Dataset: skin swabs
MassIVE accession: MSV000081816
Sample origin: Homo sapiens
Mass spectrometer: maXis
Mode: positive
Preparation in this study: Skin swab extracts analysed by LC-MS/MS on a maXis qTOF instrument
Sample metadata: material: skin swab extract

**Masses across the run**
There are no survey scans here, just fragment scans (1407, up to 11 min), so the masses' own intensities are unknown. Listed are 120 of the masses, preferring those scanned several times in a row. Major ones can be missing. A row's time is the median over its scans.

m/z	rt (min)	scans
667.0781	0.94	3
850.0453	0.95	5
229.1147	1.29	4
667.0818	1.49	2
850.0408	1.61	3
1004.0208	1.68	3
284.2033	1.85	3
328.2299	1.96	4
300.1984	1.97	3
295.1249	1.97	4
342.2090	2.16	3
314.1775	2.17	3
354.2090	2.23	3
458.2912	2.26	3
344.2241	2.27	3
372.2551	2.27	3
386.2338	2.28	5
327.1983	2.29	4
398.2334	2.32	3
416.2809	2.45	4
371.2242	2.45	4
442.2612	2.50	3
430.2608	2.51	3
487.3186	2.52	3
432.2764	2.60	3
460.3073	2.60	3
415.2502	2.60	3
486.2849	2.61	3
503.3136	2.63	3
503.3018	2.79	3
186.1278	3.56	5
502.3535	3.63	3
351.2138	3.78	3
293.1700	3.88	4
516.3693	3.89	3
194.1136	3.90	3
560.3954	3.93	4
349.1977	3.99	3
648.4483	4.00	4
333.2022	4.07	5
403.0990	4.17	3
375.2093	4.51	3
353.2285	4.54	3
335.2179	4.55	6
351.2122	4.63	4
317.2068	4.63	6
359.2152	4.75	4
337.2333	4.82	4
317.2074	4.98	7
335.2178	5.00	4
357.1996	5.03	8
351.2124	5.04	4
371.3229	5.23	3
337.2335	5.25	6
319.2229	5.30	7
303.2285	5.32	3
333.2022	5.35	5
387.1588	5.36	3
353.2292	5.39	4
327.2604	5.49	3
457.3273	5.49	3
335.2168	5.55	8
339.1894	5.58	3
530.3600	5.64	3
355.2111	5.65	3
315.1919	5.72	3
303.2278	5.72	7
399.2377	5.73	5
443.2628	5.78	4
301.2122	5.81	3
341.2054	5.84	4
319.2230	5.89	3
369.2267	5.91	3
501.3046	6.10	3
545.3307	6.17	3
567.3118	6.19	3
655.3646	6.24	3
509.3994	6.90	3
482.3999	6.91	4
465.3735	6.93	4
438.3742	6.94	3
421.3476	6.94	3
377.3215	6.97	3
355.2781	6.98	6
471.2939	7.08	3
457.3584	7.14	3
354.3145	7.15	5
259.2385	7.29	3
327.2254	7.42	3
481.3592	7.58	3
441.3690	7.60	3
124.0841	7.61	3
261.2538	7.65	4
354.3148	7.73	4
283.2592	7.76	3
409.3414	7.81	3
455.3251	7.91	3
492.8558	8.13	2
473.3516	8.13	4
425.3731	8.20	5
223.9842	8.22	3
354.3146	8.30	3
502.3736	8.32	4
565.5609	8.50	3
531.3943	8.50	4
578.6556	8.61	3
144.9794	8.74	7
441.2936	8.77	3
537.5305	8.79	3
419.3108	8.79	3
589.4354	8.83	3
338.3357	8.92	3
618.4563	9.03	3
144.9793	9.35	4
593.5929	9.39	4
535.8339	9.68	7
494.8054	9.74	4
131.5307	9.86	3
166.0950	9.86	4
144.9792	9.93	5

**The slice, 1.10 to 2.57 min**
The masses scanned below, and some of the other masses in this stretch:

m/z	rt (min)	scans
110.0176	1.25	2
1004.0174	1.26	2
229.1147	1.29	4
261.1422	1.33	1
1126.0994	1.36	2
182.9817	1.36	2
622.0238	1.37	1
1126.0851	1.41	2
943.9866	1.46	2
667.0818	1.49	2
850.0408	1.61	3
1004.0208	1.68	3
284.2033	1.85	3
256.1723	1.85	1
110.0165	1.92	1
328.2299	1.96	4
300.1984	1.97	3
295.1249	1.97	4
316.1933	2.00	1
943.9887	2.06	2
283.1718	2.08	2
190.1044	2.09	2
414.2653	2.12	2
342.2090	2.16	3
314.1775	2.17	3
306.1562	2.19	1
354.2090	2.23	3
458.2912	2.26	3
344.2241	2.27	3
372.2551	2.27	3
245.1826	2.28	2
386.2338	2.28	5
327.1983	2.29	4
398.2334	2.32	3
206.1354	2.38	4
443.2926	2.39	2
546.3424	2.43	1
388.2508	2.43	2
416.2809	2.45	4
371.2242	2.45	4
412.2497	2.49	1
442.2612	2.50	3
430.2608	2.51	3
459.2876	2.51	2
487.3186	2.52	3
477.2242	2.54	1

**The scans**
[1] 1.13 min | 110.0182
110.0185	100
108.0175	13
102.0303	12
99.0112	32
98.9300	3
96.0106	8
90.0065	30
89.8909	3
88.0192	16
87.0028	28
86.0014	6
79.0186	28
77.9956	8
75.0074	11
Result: Not annotated.

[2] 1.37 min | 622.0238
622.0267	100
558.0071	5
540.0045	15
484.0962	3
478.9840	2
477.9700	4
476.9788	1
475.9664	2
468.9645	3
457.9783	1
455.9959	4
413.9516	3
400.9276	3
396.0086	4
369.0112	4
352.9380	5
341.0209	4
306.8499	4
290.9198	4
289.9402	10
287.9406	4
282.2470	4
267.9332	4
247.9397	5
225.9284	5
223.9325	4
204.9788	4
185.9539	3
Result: Losses from the precursor: CH2O2 + H2O to 558.0071, C6H10O4 to 475.9664.

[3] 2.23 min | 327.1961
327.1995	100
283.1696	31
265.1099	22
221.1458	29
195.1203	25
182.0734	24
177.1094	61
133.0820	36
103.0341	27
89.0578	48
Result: Tentative composition C18H31O3S+. This scan alone may not settle the call.

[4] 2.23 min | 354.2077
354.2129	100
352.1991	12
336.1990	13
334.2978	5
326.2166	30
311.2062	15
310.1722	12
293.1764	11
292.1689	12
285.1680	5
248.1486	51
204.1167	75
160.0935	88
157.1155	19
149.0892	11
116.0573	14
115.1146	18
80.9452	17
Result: Tentative composition C15H32NO8+. This scan alone may not settle the call. Some main peaks are unassigned, so the spectrum may be mixed.

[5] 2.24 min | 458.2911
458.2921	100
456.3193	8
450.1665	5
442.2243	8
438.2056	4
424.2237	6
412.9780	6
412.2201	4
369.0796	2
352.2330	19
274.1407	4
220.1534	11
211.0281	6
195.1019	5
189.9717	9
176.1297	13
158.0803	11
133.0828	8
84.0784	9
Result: Tentative composition C20H44NO10+. This scan alone may not settle the call.

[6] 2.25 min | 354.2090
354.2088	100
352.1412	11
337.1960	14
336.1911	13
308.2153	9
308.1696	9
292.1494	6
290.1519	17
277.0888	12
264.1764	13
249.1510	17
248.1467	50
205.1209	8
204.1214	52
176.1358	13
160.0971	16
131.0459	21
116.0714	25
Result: C15H32NO8+; most likely C15H31NO8 as [M+H]+. No structure assigned. This scan alone may not settle the call. Estimated probability 0.89.
Assigned peaks:
- m/z 116.0714 C5H10NO2+
- m/z 160.0971 C7H14NO3+
- m/z 204.1214 C9H18NO4+
- m/z 205.1209 C13H17O2+
- m/z 248.1467 C11H22NO5+
- m/z 308.1696 C13H26NO7+ loss of C2H6O
- m/z 354.2088 C15H32NO8+ (precursor)

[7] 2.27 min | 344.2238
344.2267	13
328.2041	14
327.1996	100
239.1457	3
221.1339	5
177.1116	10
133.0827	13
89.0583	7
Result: Tentative composition C14H34NO8+. This ion alone may not settle the call. Estimated probability 0.62.
Assigned peaks:
- m/z 89.0583 C4H9O2+
- m/z 177.1116 C8H17O4+
- m/z 327.1996 C14H31O8+ loss of NH3
- m/z 344.2267 C14H34NO8+ (precursor)

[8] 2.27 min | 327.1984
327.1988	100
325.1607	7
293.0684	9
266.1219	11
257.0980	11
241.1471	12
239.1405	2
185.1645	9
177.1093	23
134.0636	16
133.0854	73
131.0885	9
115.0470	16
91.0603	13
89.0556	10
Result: [M+H]+ of C18H30O3S; a weak lead is Dodecylbenzenesulfonic acid, CCCCCCCCCCCCc1ccc(S(=O)(=O)O)cc1 or something close to it.

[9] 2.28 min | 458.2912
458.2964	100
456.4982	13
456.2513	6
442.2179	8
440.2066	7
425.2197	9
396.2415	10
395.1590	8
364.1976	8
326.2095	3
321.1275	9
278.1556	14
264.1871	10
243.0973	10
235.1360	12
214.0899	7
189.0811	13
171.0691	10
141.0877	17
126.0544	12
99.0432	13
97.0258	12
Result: Tentative composition C20H44NO10+. This scan alone may not settle the call.

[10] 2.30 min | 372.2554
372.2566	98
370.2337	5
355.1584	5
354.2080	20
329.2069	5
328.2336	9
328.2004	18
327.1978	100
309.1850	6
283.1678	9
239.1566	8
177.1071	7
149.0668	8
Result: Losses from the precursor: C2H7N to 327.1978. Ranked ion formulas (unconfirmed): C23H34NO3+, score 0.21.

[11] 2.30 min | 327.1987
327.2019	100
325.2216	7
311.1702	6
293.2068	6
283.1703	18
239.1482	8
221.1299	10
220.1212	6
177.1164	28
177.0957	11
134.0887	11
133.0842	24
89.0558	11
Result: Composition C14H31O8+; not identified further. This scan alone may not settle the call.

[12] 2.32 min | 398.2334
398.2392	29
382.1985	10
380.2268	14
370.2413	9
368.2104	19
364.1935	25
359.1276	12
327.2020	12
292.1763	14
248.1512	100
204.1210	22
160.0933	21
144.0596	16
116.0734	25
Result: Tentative composition C17H36NO9+. This scan alone may not settle the call. Estimated probability 0.51.
Assigned peaks:
- m/z 204.1210 C9H18NO4+
- m/z 248.1512 C11H22NO5+
- m/z 292.1763 C13H26NO6+
- m/z 327.2020 C14H31O8+ loss of C3H5NO
- m/z 364.1935 C16H30NO8+
- m/z 370.2413 C16H36NO8+ loss of CO
- m/z 380.2268 C17H34NO8+ loss of H2O
- m/z 398.2392 C17H36NO9+ (precursor)

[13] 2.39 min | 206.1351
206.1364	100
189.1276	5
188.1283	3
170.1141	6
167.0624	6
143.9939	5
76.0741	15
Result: Losses from the precursor: 2 H2O to 170.1141. By mass alone: 76.0741 C3H10NO+.

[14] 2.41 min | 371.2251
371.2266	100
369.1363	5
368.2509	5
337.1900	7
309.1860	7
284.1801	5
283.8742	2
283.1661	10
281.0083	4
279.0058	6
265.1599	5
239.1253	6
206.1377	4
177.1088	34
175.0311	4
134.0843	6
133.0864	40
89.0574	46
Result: Composition C16H35O9+; not identified further. This scan alone may not settle the call.

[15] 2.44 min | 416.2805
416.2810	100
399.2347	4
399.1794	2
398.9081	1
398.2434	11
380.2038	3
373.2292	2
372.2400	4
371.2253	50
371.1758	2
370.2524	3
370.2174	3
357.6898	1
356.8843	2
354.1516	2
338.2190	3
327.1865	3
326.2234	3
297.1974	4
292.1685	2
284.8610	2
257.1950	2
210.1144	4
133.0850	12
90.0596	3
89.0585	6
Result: Losses from the precursor: C2H7N to 371.2253. By mass alone: 89.0585 C4H9O2+.

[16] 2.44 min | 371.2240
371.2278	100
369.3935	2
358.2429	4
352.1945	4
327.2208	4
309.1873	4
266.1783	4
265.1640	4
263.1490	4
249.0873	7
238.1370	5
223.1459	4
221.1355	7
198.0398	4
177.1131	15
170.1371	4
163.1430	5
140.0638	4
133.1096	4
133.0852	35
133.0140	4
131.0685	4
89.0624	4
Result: Composition C16H35O9+; not identified further. This scan alone may not settle the call. Estimated probability 0.92.
Assigned peaks:
- m/z 131.0685 C6H11O3+
- m/z 133.0140 C4H5O5+
- m/z 133.0852 C6H13O3+
- m/z 177.1131 C8H17O4+
- m/z 221.1355 C10H21O5+
- m/z 265.1640 C12H25O6+
- m/z 309.1873 C14H29O7+ loss of C2H6O2
- m/z 371.2278 C16H35O9+ (precursor)

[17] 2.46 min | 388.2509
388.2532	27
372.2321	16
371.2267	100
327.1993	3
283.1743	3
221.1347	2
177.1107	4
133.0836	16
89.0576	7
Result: Likely Octaethylene glycol, OCCOCCOCCOCCOCCOCCOCCOCCO (C16H34O9, [M+NH4]+). Estimated probability 0.82. Likely class: Organooxygen compounds. This scan alone may not settle the call.
Assigned peaks:
- m/z 177.1107 C8H17O4+ (*CCOCCOCCOCCO)
- m/z 371.2267 C16H35O9+ loss of NH3
- m/z 388.2532 C16H38NO9+ (precursor)
Ranked candidates for C16H34O9 [M+NH4]+:
- 82% Octaethylene glycol, OCCOCCOCCOCCOCCOCCOCCOCCO
- 18% none of these

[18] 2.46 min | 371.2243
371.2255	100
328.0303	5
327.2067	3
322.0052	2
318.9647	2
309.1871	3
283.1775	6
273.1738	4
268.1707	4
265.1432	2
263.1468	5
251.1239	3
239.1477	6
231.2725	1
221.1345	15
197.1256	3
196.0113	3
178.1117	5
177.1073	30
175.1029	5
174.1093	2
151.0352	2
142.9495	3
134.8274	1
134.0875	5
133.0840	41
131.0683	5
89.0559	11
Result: Comes out with scan 17, and together they fit one molecule, C16H34O9, as [M+NH4]+ there and [M+H]+ here. That would make the ion C16H35O9+.

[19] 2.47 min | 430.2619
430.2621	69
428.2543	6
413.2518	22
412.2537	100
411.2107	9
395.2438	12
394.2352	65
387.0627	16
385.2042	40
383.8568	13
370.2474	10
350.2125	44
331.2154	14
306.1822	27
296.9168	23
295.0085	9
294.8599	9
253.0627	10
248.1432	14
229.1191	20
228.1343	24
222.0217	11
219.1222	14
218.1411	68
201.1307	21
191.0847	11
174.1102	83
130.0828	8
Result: Losses from the precursor: H2O to 412.2537, C2H7N to 385.2042.

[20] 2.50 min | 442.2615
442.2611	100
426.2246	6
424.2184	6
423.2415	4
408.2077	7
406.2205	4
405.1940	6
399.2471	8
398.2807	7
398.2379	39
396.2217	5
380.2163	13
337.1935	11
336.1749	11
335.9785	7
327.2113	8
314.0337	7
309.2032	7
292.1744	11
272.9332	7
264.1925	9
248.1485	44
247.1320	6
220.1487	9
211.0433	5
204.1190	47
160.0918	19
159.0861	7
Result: Tentative composition C19H40NO10+. This scan alone may not settle the call.

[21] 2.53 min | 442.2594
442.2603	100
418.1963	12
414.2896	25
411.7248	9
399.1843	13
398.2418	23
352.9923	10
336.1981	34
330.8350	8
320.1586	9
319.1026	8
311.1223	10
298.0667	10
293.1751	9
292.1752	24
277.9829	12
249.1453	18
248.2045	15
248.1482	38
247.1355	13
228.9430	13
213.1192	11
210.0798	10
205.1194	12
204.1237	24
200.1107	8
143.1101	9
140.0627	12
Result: Tentative composition C19H40NO10+. This scan alone may not settle the call.

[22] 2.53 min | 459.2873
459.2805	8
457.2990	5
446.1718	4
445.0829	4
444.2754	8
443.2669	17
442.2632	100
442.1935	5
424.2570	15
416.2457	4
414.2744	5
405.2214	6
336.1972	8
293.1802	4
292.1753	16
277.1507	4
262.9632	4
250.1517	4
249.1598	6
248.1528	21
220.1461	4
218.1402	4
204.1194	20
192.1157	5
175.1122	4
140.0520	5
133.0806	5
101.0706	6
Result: Tentative composition C19H43N2O10+. This ion alone may not settle the call. Estimated probability 0.52.
Assigned peaks:
- m/z 101.0706 C4H9N2O+
- m/z 175.1122 C12H15O+
- m/z 249.1598 C14H21N2O2+
- m/z 424.2570 C19H38NO9+ loss of H2O + NH3
- m/z 442.2632 C19H40NO10+ loss of NH3

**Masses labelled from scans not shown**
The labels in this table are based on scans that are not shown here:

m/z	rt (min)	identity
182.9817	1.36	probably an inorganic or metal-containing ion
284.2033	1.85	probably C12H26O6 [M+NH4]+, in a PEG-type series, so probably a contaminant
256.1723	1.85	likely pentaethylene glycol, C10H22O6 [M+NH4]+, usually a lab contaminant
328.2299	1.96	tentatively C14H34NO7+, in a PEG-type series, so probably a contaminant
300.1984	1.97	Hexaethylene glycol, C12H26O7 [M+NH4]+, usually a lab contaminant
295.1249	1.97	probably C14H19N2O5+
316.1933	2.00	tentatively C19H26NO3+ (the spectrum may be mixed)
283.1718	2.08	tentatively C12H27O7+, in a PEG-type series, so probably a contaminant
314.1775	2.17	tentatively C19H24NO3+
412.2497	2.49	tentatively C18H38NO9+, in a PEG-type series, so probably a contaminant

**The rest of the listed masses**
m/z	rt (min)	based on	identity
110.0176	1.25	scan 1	no label
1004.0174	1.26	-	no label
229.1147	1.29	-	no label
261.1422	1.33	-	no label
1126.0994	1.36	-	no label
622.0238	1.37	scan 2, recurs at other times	no label (perhaps background, or a peak's tail)
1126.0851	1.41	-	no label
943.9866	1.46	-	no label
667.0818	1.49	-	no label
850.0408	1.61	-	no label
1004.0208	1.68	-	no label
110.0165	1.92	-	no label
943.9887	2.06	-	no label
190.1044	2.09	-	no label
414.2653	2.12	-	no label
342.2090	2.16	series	likely an ethoxylated polymer, in a series 44.026 Da apart in neutral mass
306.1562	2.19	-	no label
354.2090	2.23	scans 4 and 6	probably C15H31NO8 [M+H]+, in a PEG-type series, so probably a contaminant
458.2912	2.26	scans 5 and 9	tentatively C20H44NO10+
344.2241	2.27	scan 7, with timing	tentatively C14H34NO8+, though it may just be [M+NH4]+ of the molecule that gives 327.1983 (tentatively Dodecylbenzenesulfonic acid or an isomer), usually a lab contaminant
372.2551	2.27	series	likely an ethoxylated polymer, in a series 44.026 Da apart in neutral mass
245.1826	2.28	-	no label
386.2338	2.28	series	likely an ethoxylated polymer, in a series 44.026 Da apart in neutral mass
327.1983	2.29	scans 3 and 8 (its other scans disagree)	tentatively Dodecylbenzenesulfonic acid or an isomer, C18H30O3S [M+H]+, usually a lab contaminant
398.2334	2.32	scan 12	tentatively C17H36NO9+, in a PEG-type series, so probably a contaminant
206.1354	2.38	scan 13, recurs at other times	no label (perhaps background, or a peak's tail)
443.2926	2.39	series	likely an ethoxylated polymer, in a series 44.026 Da apart in neutral mass
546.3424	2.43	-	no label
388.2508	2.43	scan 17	likely Octaethylene glycol, C16H34O9 [M+NH4]+, usually a lab contaminant
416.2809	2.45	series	likely an ethoxylated polymer, in a series 44.026 Da apart in neutral mass
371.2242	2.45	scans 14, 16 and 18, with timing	probably [M+H]+ of the molecule that gives 388.2508 (likely Octaethylene glycol), usually a lab contaminant
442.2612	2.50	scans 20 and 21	tentatively C19H40NO10+, in a PEG-type series, so probably a contaminant
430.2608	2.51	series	likely an ethoxylated polymer, in a series 44.026 Da apart in neutral mass
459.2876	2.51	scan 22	tentatively C19H43N2O10+
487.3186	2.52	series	likely an ethoxylated polymer, in a series 44.026 Da apart in neutral mass
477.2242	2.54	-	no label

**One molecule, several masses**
- At 2.43 min, 2 masses probably come from one molecule, likely Octaethylene glycol (C16H34O9), usually a lab contaminant: 388.2508 [M+NH4]+ and 371.2242 [M+H]+.